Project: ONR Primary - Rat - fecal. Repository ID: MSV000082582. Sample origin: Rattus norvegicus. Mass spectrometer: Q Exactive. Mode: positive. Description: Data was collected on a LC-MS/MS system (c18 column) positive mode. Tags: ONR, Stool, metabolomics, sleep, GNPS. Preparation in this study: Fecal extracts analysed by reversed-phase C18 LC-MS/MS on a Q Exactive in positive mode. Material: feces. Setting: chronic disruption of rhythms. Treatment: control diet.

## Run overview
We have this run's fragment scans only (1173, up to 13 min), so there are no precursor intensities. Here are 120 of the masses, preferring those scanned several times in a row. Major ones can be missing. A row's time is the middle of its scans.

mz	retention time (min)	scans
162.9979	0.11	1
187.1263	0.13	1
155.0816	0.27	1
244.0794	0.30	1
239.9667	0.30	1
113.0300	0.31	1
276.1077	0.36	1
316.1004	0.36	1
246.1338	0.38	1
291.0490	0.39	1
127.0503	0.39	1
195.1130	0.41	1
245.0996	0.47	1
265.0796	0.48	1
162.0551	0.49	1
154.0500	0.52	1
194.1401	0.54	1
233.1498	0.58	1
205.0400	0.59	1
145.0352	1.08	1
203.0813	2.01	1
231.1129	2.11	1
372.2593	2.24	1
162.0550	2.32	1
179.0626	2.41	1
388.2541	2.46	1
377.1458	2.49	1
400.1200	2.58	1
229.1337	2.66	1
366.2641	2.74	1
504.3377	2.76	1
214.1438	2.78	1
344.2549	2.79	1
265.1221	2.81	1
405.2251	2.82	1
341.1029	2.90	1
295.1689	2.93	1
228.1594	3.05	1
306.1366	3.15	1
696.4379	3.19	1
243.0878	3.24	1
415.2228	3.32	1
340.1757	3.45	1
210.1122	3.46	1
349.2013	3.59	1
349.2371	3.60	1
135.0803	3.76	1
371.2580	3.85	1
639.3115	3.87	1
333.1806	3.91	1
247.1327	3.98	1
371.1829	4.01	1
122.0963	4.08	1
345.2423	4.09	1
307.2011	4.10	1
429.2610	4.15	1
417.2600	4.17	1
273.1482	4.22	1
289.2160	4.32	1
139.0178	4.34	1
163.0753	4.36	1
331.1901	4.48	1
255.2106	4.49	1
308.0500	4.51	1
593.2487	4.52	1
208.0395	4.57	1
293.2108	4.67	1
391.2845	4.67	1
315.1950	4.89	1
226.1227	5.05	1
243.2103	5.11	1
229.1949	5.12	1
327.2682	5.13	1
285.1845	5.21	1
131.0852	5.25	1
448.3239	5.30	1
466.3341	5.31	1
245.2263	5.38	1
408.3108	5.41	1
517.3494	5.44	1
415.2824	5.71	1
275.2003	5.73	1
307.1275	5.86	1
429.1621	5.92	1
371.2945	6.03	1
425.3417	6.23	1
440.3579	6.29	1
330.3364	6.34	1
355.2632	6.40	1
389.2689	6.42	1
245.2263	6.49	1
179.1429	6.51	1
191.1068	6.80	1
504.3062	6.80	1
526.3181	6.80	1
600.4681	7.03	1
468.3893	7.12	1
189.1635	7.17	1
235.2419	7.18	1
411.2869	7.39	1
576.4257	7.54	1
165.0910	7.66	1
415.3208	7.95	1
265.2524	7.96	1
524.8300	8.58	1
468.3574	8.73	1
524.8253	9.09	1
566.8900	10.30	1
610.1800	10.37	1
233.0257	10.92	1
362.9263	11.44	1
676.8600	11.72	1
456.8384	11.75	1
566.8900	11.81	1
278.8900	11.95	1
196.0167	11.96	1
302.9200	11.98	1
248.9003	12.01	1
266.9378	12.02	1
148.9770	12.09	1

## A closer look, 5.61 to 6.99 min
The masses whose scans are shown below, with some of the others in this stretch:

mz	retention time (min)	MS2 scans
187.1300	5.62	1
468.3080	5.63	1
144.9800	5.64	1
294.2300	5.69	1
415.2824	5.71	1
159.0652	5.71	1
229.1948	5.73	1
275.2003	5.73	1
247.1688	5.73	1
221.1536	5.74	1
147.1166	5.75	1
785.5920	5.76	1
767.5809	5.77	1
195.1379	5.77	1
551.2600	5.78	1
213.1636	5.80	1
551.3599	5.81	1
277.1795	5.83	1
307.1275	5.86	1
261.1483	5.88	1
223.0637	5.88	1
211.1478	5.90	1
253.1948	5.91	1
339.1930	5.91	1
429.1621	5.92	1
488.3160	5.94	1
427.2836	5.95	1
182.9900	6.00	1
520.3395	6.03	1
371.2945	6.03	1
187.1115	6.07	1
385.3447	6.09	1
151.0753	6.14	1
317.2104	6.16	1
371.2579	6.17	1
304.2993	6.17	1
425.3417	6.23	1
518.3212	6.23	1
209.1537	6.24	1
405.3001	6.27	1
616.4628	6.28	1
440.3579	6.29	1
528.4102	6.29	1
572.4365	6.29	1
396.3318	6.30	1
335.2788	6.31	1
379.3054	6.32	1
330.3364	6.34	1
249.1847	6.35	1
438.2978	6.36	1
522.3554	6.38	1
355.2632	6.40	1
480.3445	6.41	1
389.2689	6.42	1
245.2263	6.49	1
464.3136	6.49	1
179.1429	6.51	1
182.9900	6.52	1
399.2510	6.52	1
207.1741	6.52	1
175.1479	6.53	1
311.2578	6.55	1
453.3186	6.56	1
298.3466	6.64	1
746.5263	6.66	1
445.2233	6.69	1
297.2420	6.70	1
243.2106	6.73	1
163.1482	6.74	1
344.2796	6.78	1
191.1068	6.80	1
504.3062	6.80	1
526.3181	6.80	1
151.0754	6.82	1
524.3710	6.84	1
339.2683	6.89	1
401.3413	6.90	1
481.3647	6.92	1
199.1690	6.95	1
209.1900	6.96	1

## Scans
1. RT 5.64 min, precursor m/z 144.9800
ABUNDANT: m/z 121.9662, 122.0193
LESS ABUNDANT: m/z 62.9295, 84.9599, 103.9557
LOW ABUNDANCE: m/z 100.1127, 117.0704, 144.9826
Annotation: Reads as inorganic or metal-containing ion.

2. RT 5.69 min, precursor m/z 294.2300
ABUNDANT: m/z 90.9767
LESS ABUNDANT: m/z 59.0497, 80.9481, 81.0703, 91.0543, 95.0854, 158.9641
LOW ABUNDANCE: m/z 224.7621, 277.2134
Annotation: Fragments with one fitting formula: 91.0543 C7H7+, 81.0703 C6H9+, 59.0497 C3H7O+. No confident formula. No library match.

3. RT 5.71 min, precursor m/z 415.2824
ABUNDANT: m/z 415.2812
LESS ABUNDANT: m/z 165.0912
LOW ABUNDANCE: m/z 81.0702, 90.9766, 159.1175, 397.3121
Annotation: Likely formula C24H40O4 ([M+Na]+, ion C24H40NaO4+).
Annotated peaks: 81.0702 C6H9+ | 159.1175 C12H15+ | 165.0912 C10H13O2+ | 415.2812 C24H40NaO4+ precursor

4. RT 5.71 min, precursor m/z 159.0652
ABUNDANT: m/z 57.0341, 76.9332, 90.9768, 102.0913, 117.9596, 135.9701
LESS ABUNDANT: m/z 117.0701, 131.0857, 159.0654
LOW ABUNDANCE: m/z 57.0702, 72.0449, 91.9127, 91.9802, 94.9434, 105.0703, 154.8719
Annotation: Reads as inorganic or metal-containing ion. A better scan would help confirm this.

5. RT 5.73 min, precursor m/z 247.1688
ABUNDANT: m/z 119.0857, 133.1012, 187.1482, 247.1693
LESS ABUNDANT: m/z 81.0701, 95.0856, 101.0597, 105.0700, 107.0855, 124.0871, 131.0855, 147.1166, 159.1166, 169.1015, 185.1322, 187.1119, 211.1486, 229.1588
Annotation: The ion is C16H23O2+.
Annotated peaks: 81.0701 C6H9+ | 95.0856 C7H11+ | 101.0597 C5H9O2+ | 105.0700 C8H9+ | 107.0855 C8H11+ | 119.0857 C9H11+ | 131.0855 C10H11+ | 133.1012 C10H13+ | 147.1166 C11H15+ | 159.1166 C12H15+ | 169.1015 C13H13+ | 185.1322 C14H17+ | 187.1119 C13H15O+ | 187.1482 C14H19+ | 211.1486 C16H19+ | 229.1588 C16H21O+ | 247.1693 C16H23O2+ precursor

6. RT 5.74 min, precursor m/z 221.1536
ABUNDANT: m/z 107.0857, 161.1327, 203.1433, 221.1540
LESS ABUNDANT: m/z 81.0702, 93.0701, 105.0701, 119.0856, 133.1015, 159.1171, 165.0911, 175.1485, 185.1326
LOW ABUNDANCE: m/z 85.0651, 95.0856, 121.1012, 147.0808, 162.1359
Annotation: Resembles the [M+H-H2O]+ spectrum of Walleminone (C=C1CC(O)C(O)C(C)C(=O)CC2C1CC2(C)C, m/z 235.1693); the precursor differs by -CH2. That gives C14H21O2+. The formula is firmer than the structure.
Annotated peaks: 81.0702 C6H9+ | 93.0701 C7H9+ | 95.0856 C7H11+ | 105.0701 C8H9+ | 107.0857 C8H11+ | 119.0856 C9H11+ | 121.1012 C9H13+ | 133.1015 C10H13+ | 147.0808 C10H11O+ | 159.1171 C12H15+ | 161.1327 C12H17+ | 165.0911 C10H13O2+ | 175.1485 C13H19+ | 185.1326 C14H17+ | 203.1433 C14H19O+ | 221.1540 C14H21O2+ precursor

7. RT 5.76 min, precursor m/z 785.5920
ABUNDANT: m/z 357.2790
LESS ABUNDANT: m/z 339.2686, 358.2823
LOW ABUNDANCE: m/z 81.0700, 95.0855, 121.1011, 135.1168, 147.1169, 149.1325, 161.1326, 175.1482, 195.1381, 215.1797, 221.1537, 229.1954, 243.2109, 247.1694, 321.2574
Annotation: The ion is C48H81O8+. Likely class: Steroids and steroid derivatives.
Annotated peaks: 81.0700 C6H9+ | 95.0855 C7H11+ | 121.1011 C9H13+ | 135.1168 C10H15+ | 147.1169 C11H15+ | 149.1325 C11H17+ | 161.1326 C12H17+ | 175.1482 C13H19+ | 195.1381 C12H19O2+ | 215.1797 C16H23+ | 221.1537 C14H21O2+ | 229.1954 C17H25+ | 243.2109 C18H27+ | 247.1694 C16H23O2+ | 321.2574 C24H33+ | 339.2686 C24H35O+ | 357.2790 C24H37O2+

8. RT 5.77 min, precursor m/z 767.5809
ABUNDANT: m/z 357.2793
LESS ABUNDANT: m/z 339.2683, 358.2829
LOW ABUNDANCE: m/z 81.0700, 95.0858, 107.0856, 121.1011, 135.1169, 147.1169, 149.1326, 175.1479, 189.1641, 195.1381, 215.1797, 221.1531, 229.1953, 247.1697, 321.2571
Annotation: [M+H]+ of C48H78O7; a weak lead is CC(CCC(=O)OC1CCC2(C)C(CCC3C2CC(O)C2(C)C(C(C)CCC(=O)O)CCC32)C1)C1CCC2C3CCC4CC(O)CCC4(C)C3CC(O)C12C or something close to it. Likely class: Steroids and steroid derivatives.
Annotated peaks: 81.0700 C6H9+ | 95.0858 C7H11+ | 107.0856 C8H11+ | 121.1011 C9H13+ | 135.1169 C10H15+ | 147.1169 C11H15+ | 149.1326 C11H17+ | 175.1479 C13H19+ | 189.1641 C14H21+ | 195.1381 C12H19O2+ | 215.1797 C16H23+ | 221.1531 C14H21O2+ | 229.1953 C17H25+ | 247.1697 C16H23O2+ | 321.2571 C24H33+ | 339.2683 C24H35O+ | 357.2793 C24H37O2+

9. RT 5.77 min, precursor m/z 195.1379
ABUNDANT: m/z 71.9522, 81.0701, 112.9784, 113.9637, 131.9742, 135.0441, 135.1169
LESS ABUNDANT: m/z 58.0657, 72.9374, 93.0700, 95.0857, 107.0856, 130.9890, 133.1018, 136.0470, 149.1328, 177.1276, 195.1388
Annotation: Likely formula C12H18O2 ([M+H]+, ion C12H19O2+). Some main peaks are unassigned, so the spectrum may be mixed.

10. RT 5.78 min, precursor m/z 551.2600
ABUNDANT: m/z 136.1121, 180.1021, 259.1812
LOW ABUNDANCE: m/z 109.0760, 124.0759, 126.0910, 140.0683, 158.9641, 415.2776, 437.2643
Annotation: Fragments with one fitting formula: 136.1121 C9H14N+, 124.0759 C7H10NO+. No confident formula. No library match.

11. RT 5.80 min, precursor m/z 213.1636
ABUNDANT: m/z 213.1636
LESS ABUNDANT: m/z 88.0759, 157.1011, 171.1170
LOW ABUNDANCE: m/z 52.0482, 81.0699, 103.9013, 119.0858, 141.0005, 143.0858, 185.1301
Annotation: The ion is C16H21+.
Ranked candidates for C16H22O [M+H-H2O]+: 1,4a-dimethyl-2,3,4,9,10,10a-hexahydrophenanthren-1-ol, CC1(O)CCCC2(C)c3ccccc3CCC12 13% | 1,1,4a-trimethyl-3,4,9,9a-tetrahydro-2H-fluoren-9-ol, CC1(C)CCCC2(C)c3ccccc3C(O)C12 7% | 2,4a-dimethyl-1,3,4,9,10,10a-hexahydrophenanthren-2-ol, CC1(O)CCC2(C)c3ccccc3CCC2C1 5% | not listed 75%
Annotated peaks: 81.0699 C6H9+ | 119.0858 C9H11+ | 143.0858 C11H11+ | 157.1011 C12H13+ | 171.1170 C13H15+ | 213.1636 C16H21+ precursor

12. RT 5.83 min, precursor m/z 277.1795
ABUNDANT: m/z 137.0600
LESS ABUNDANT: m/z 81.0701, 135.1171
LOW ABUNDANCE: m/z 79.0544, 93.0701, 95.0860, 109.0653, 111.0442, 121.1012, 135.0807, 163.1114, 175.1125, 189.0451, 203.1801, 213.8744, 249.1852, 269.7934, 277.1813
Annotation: The ion is C17H25O3+.
Annotated peaks: 79.0544 C6H7+ | 81.0701 C6H9+ | 93.0701 C7H9+ | 95.0860 C7H11+ | 109.0653 C7H9O+ | 111.0442 C6H7O2+ | 121.1012 C9H13+ | 135.0807 C9H11O+ | 135.1171 C10H15+ | 137.0600 C8H9O2+ | 163.1114 C11H15O+ | 175.1125 C12H15O+ | 203.1801 C15H23+ | 249.1852 C16H25O2+ | 277.1813 C17H25O3+ precursor

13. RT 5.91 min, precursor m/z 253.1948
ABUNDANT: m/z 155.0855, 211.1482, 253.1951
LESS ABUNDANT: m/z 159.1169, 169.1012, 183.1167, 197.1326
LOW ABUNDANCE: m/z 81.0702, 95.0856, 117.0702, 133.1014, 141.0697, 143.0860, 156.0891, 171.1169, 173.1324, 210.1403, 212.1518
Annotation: The ion is C19H25+.
Annotated peaks: 81.0702 C6H9+ | 95.0856 C7H11+ | 117.0702 C9H9+ | 133.1014 C10H13+ | 141.0697 C11H9+ | 143.0860 C11H11+ | 155.0855 C12H11+ | 159.1169 C12H15+ | 169.1012 C13H13+ | 171.1169 C13H15+ | 173.1324 C13H17+ | 183.1167 C14H15+ | 197.1326 C15H17+ | 210.1403 C16H18+• | 211.1482 C16H19+ | 253.1951 C19H25+ precursor

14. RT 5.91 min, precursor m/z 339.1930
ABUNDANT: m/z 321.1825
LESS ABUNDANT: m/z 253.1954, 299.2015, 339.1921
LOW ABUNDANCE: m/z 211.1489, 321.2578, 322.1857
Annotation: Likely formula C20H28O3 ([M+Na]+, ion C20H28NaO3+).
Ranked candidates for C20H28O3 [M+Na]+: CC(C)(O)c1ccc2c(c1)CCC1C(C)(C(=O)O)CCCC21C 47% | CC(C)c1ccc2c(c1)C(O)CC1C(C)(C(=O)O)CCCC21C 10% | not listed 43%
Annotated peaks: 253.1954 C19H25+ | 299.2015 C20H27O2+ | 321.1825 C20H26NaO2+ | 339.1921 C20H28NaO3+ precursor

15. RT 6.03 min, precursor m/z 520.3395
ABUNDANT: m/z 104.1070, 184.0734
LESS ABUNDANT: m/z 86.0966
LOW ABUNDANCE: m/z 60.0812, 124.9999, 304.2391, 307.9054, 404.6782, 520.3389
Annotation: lysophosphatidylcholine; LPC 18:2; C26H50NO7P; [M+H]+.
Annotated peaks: 60.0812 C3H10N+ | 86.0966 C5H12N+ | 104.1070 C5H14NO+ | 124.9999 C2H6O4P+ | 184.0734 C5H15NO4P+ | 520.3389 C26H51NO7P+ precursor

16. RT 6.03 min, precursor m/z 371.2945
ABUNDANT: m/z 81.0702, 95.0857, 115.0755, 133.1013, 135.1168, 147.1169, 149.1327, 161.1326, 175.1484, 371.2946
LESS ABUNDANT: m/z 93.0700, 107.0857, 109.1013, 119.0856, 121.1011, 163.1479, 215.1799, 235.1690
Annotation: The ion is C25H39O2+. Likely class: Steroids and steroid derivatives.
Annotated peaks: 81.0702 C6H9+ | 93.0700 C7H9+ | 95.0857 C7H11+ | 107.0857 C8H11+ | 109.1013 C8H13+ | 115.0755 C6H11O2+ | 119.0856 C9H11+ | 121.1011 C9H13+ | 133.1013 C10H13+ | 135.1168 C10H15+ | 147.1169 C11H15+ | 149.1327 C11H17+ | 161.1326 C12H17+ | 163.1479 C12H19+ | 175.1484 C13H19+ | 215.1799 C16H23+ | 235.1690 C15H23O2+ | 371.2946 C25H39O2+ precursor

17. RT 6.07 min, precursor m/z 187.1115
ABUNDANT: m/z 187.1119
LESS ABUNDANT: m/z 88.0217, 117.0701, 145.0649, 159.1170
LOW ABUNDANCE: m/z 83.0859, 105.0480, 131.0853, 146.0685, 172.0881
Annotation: The ion is C13H15O+.
Annotated peaks: 83.0859 C6H11+ | 117.0701 C9H9+ | 131.0853 C10H11+ | 145.0649 C10H9O+ | 159.1170 C12H15+ | 187.1119 C13H15O+ precursor

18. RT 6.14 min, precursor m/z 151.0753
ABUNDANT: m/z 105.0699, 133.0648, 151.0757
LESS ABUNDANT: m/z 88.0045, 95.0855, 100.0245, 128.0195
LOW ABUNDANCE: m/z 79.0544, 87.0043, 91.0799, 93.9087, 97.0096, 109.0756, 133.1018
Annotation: Likely formula C9H10O2 ([M+H]+, ion C9H11O2+).
Annotated peaks: 79.0544 C6H7+ | 95.0855 C7H11+ | 105.0699 C8H9+ | 133.0648 C9H9O+ | 151.0757 C9H11O2+ precursor

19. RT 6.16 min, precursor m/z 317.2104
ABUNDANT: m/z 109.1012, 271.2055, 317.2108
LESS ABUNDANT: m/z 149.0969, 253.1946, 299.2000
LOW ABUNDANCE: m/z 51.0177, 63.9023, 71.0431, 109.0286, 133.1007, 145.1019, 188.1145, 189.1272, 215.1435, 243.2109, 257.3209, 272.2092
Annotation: Likely formula C20H28O3 ([M+H]+, ion C20H29O3+).
Ranked candidates for C20H28O3 [M+H]+: CC(C)C1=CCC2C(=CCC3C(C)(C(=O)O)CCCC23C)C1=O 9% | C=CC1(C)CC2CCC3C(C)(C(=O)O)CCCC3(C)C2=CC1=O 8% | 7-oxo-13-epi-pimara-8,15-dien-18-oic acid, C=CC1(C)CCC2=C(C1)C(=O)CC1C(C)(C(=O)O)CCCC21C 8% | Gibberellin A12 aldehyde, C=C1CC23CC1CCC2C1(C)CCCC(C)(C(=O)O)C1C3C=O 4% | CC(C)C1=CC2=CCC3C(C)(C(=O)O)CCCC3(C)C2CC1=O 4% | not listed 67%
Annotated peaks: 109.0286 C6H5O2+ | 109.1012 C8H13+ | 149.0969 C10H13O+ | 189.1272 C13H17O+ | 215.1435 C15H19O+ | 253.1946 C19H25+ | 271.2055 C19H27O+ | 299.2000 C20H27O2+ | 317.2108 C20H29O3+ precursor

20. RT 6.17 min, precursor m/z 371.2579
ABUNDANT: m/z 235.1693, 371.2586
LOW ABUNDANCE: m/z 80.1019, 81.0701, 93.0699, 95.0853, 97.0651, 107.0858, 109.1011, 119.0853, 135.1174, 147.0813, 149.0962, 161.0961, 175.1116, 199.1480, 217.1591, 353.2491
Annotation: The ion is C24H35O3+. Likely class: Steroids and steroid derivatives.
Annotated peaks: 81.0701 C6H9+ | 93.0699 C7H9+ | 95.0853 C7H11+ | 97.0651 C6H9O+ | 107.0858 C8H11+ | 109.1011 C8H13+ | 119.0853 C9H11+ | 135.1174 C10H15+ | 147.0813 C10H11O+ | 149.0962 C10H13O+ | 161.0961 C11H13O+ | 175.1116 C12H15O+ | 199.1480 C15H19+ | 217.1591 C15H21O+ | 235.1693 C15H23O2+ | 353.2491 C24H33O2+ | 371.2586 C24H35O3+ precursor

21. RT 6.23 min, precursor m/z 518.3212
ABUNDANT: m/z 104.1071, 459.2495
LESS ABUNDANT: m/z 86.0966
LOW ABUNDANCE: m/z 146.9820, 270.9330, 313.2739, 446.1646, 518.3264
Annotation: [M+Na]+ of LPC 16:0, C24H50NO7P; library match, given at the level the spectrum supports. Belongs to lysophosphatidylcholine.
Annotated peaks: 86.0966 C5H12N+ | 104.1071 C5H14NO+ | 146.9820 C2H5NaO4P+ | 313.2739 C19H37O3+ | 459.2495 C21H41NaO7P+ | 518.3264 C24H50NNaO7P+ precursor

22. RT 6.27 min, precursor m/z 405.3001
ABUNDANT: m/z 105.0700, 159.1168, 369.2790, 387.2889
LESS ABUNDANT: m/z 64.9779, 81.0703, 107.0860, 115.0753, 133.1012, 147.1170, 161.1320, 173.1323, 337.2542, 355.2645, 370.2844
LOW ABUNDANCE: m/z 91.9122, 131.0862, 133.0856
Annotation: Level 3: C25H40O4 | [M+H]+ | COC(=O)CCC(C)C1CCC2C3CC(=O)C4CC(O)CCC4(C)C3CCC12C or isomer. Belongs to Lipids and lipid-like molecules / Steroids and steroid derivatives.
Annotated peaks: 81.0703 C6H9+ | 105.0700 C8H9+ | 107.0860 C8H11+ | 115.0753 C6H11O2+ | 131.0862 C10H11+ | 133.1012 C10H13+ | 147.1170 C11H15+ | 159.1168 C12H15+ | 161.1320 C12H17+ | 173.1323 C13H17+ | 337.2542 C24H33O+ | 355.2645 C24H35O2+ | 369.2790 C25H37O2+ | 387.2889 C25H39O3+

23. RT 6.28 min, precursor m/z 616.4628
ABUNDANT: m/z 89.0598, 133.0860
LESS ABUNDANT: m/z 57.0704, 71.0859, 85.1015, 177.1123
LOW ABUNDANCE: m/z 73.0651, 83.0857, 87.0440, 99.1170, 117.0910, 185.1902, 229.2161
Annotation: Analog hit: Polidocanol | CCCCCCCCCCCCOCCOCCOCCOCCOCCOCCOCCOCCOCCO | [M+NH4]+ | delta +15.9949 | +O. Likely C30H62O11, observed as [M+NH4]+. Reads as an extra oxygen (hydroxylated or oxidized form). Treat the relationship as a lead only.
Annotated peaks: 57.0704 C4H9+ | 71.0859 C5H11+ | 73.0651 C4H9O+ | 83.0857 C6H11+ | 85.1015 C6H13+ | 87.0440 C4H7O2+ | 89.0598 C4H9O2+ | 99.1170 C7H15+ | 117.0910 C6H13O2+ | 133.0860 C6H13O3+ | 177.1123 C8H17O4+ | 185.1902 C12H25O+ | 229.2161 C14H29O2+

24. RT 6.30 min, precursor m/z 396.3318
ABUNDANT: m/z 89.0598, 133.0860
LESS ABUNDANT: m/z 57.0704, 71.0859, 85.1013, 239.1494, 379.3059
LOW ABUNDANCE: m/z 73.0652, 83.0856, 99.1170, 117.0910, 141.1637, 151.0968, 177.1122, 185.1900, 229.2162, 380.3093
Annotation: [M+NH4]+ of C20H42O6; a weak lead is 2-[2-[2-[2-(2-decoxyethoxy)ethoxy]ethoxy]ethoxy]ethanol, CCCCCCCCCCOCCOCCOCCOCCOCCO or something close to it. Likely class: Organooxygen compounds.
Annotated peaks: 57.0704 C4H9+ | 71.0859 C5H11+ | 73.0652 C4H9O+ | 83.0856 C6H11+ | 85.1013 C6H13+ | 89.0598 C4H9O2+ | 133.0860 C6H13O3+ | 177.1122 C8H17O4+ | 239.1494 C10H23O6+ | 379.3059 C20H43O6+

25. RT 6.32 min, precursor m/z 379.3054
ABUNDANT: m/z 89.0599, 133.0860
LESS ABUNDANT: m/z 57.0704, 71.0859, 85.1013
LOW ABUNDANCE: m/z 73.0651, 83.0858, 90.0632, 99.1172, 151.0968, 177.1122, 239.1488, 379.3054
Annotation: Appears at about the same time as scan 24, and together they fit one molecule, C20H42O6, as [M+NH4]+ there and [M+H]+ here. So this ion is probably C20H43O6+.
Annotated peaks: 57.0704 C4H9+ | 71.0859 C5H11+ | 73.0651 C4H9O+ | 85.1013 C6H13+ | 89.0599 C4H9O2+ | 133.0860 C6H13O3+ | 177.1122 C8H17O4+ | 239.1488 C10H23O6+ | 379.3054 C20H43O6+ precursor

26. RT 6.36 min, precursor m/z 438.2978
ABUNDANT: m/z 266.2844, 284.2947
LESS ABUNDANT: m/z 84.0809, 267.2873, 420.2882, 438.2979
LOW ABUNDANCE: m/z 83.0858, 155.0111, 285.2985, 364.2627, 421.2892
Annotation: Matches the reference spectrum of LPE O-16:1: C21H44NO6P, ion [M+H]+. The chain is known only by its carbons and double bonds. Compound class: ether lysophosphatidylethanolamine.
Annotated peaks: 83.0858 C6H11+ | 84.0809 C5H10N+ | 155.0111 C3H8O5P+ | 266.2844 C18H36N+ | 284.2947 C18H38NO+ | 364.2627 C18H39NO4P+ | 420.2882 C21H43NO5P+ | 438.2979 C21H45NO6P+ precursor

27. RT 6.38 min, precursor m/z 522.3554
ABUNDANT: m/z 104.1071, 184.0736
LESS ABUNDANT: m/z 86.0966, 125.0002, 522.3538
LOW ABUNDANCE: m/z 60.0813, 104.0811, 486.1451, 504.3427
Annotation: lysophosphatidylcholine; LPC 18:1; C26H52NO7P; [M+H]+.
Annotated peaks: 60.0813 C3H10N+ | 86.0966 C5H12N+ | 104.1071 C5H14NO+ | 125.0002 C2H6O4P+ | 184.0736 C5H15NO4P+ | 522.3538 C26H53NO7P+ precursor

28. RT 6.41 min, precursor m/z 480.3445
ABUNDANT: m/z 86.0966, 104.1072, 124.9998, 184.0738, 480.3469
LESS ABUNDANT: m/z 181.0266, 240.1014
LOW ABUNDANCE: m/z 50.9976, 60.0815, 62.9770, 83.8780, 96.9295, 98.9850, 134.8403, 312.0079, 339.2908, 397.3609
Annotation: Likely formula C24H50NO6P ([M+H]+, ion C24H51NO6P+). Likely class: Glycerophospholipids.
Annotated peaks: 60.0815 C3H10N+ | 86.0966 C5H12N+ | 98.9850 H4O4P+ | 104.1072 C5H14NO+ | 124.9998 C2H6O4P+ | 181.0266 C5H10O5P+ | 184.0738 C5H15NO4P+ | 339.2908 C21H39O3+ | 480.3469 C24H51NO6P+ precursor

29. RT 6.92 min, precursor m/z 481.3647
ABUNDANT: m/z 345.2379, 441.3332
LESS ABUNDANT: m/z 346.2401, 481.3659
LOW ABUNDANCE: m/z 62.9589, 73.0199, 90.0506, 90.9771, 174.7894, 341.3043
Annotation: Tentative formulas, best first: C27H49N2O5+, score 0.13. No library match.

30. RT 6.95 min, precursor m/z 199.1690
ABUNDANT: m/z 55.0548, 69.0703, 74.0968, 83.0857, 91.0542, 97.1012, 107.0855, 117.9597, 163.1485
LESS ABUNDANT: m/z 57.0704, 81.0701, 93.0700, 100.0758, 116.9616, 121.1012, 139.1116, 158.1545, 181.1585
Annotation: The ion is C12H23O2+.
Annotated peaks: 55.0548 C4H7+ | 57.0704 C4H9+ | 69.0703 C5H9+ | 81.0701 C6H9+ | 83.0857 C6H11+ | 91.0542 C7H7+ | 93.0700 C7H9+ | 97.1012 C7H13+ | 107.0855 C8H11+ | 121.1012 C9H13+ | 139.1116 C9H15O+ | 163.1485 C12H19+ | 181.1585 C12H21O+

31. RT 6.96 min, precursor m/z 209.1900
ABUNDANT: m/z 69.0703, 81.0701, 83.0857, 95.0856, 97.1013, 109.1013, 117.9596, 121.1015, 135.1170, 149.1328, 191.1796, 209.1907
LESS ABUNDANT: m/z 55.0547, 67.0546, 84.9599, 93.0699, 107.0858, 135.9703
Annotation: Likely formula C14H26O2 ([M+H-H2O]+, ion C14H25O+). Likely class: Fatty Acyls.
Annotated peaks: 55.0547 C4H7+ | 67.0546 C5H7+ | 69.0703 C5H9+ | 81.0701 C6H9+ | 83.0857 C6H11+ | 93.0699 C7H9+ | 95.0856 C7H11+ | 97.1013 C7H13+ | 107.0858 C8H11+ | 109.1013 C8H13+ | 121.1015 C9H13+ | 135.1170 C10H15+ | 149.1328 C11H17+ | 191.1796 C14H23+ | 209.1907 C14H25O+ precursor

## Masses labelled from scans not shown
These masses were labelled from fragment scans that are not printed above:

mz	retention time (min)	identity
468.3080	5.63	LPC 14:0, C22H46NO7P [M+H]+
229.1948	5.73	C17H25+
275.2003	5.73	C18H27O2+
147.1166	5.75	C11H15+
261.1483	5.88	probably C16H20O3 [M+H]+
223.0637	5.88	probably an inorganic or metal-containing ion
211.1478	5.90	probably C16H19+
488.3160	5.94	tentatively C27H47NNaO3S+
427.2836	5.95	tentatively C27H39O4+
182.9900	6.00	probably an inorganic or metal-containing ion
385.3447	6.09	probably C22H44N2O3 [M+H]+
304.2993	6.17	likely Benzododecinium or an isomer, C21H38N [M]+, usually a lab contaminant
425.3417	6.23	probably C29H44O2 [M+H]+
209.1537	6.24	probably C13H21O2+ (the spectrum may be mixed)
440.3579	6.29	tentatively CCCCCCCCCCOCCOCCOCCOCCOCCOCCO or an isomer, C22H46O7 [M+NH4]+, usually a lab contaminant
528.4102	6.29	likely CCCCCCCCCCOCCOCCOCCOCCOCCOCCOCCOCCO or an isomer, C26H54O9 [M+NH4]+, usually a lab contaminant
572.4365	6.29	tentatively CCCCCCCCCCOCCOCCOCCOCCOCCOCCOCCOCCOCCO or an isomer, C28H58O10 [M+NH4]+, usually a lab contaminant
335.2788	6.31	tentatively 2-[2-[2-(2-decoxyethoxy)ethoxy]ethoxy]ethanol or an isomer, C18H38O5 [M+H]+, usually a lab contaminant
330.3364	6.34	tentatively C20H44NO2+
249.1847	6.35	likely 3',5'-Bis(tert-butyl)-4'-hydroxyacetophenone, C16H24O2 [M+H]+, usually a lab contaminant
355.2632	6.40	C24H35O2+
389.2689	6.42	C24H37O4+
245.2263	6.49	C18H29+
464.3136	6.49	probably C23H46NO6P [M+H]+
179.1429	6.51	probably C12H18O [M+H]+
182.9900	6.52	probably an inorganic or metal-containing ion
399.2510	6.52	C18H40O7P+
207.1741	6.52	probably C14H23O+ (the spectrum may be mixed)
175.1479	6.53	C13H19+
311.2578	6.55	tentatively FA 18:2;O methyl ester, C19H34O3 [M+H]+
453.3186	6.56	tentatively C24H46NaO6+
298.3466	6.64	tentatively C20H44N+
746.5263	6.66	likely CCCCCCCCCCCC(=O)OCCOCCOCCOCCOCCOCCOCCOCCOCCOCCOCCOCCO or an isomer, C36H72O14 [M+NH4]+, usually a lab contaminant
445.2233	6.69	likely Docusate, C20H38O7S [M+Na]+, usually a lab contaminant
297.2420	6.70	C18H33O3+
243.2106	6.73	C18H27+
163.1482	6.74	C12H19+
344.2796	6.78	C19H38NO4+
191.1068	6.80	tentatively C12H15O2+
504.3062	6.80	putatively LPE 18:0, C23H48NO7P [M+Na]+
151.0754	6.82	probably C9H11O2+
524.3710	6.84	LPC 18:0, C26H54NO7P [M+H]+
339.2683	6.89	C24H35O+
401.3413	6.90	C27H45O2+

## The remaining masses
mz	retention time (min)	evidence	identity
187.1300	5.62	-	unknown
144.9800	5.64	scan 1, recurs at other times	probably an inorganic or metal-containing ion (perhaps background, or a peak's tail)
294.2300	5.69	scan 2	unknown
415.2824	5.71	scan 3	probably C24H40O4 [M+Na]+
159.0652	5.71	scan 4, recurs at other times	probably an inorganic or metal-containing ion (perhaps background, or a peak's tail)
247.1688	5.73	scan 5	C16H23O2+
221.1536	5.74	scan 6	C14H21O2+
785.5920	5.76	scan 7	C48H81O8+
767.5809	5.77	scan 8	tentatively CC(CCC(=O)OC1CCC2(C)C(CCC3C2CC(O)C2(C)C(C(C)CCC(=O)O)CCC32)C1)C1CCC2C3CCC4CC(O)CCC4(C)C3CC(O)C12C or an isomer, C48H78O7 [M+H]+
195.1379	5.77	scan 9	probably C12H18O2 [M+H]+ (the spectrum may be mixed)
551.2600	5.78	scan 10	unknown
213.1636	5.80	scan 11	C16H21+
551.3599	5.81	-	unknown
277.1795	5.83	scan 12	C17H25O3+
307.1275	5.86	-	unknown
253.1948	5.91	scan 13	C19H25+
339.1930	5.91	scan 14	probably C20H28O3 [M+Na]+
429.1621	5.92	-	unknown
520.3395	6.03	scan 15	LPC 18:2, C26H50NO7P [M+H]+
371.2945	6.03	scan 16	C25H39O2+
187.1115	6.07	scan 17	C13H15O+
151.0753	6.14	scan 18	probably C9H10O2 [M+H]+
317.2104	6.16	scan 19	probably C20H28O3 [M+H]+
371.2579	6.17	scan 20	C24H35O3+
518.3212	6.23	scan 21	putatively LPC 16:0, C24H50NO7P [M+Na]+
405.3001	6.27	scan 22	tentatively COC(=O)CCC(C)C1CCC2C3CC(=O)C4CC(O)CCC4(C)C3CCC12C or an isomer, C25H40O4 [M+H]+
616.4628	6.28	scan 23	probably C30H62O11 [M+NH4]+, in a PEG-type series, so probably a contaminant
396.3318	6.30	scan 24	tentatively 2-[2-[2-[2-(2-decoxyethoxy)ethoxy]ethoxy]ethoxy]ethanol or an isomer, C20H42O6 [M+NH4]+, usually a lab contaminant
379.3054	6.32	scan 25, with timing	probably [M+H]+ of the molecule that gives 396.3318 (C20H42O6), usually a lab contaminant
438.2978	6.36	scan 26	putatively LPE O-16:1, C21H44NO6P [M+H]+
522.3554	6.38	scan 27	LPC 18:1, C26H52NO7P [M+H]+
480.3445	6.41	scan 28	probably C24H50NO6P [M+H]+
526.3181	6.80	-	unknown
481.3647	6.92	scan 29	unknown
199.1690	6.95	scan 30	C12H23O2+
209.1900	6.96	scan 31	probably C14H26O2 [M+H-H2O]+

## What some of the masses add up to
- At 6.30 min, 2 masses probably come from one molecule, tentatively 2-[2-[2-[2-(2-decoxyethoxy)ethoxy]ethoxy]ethoxy]ethanol or an isomer (C20H42O6), usually a lab contaminant: 396.3318 [M+NH4]+ and 379.3054 [M+H]+.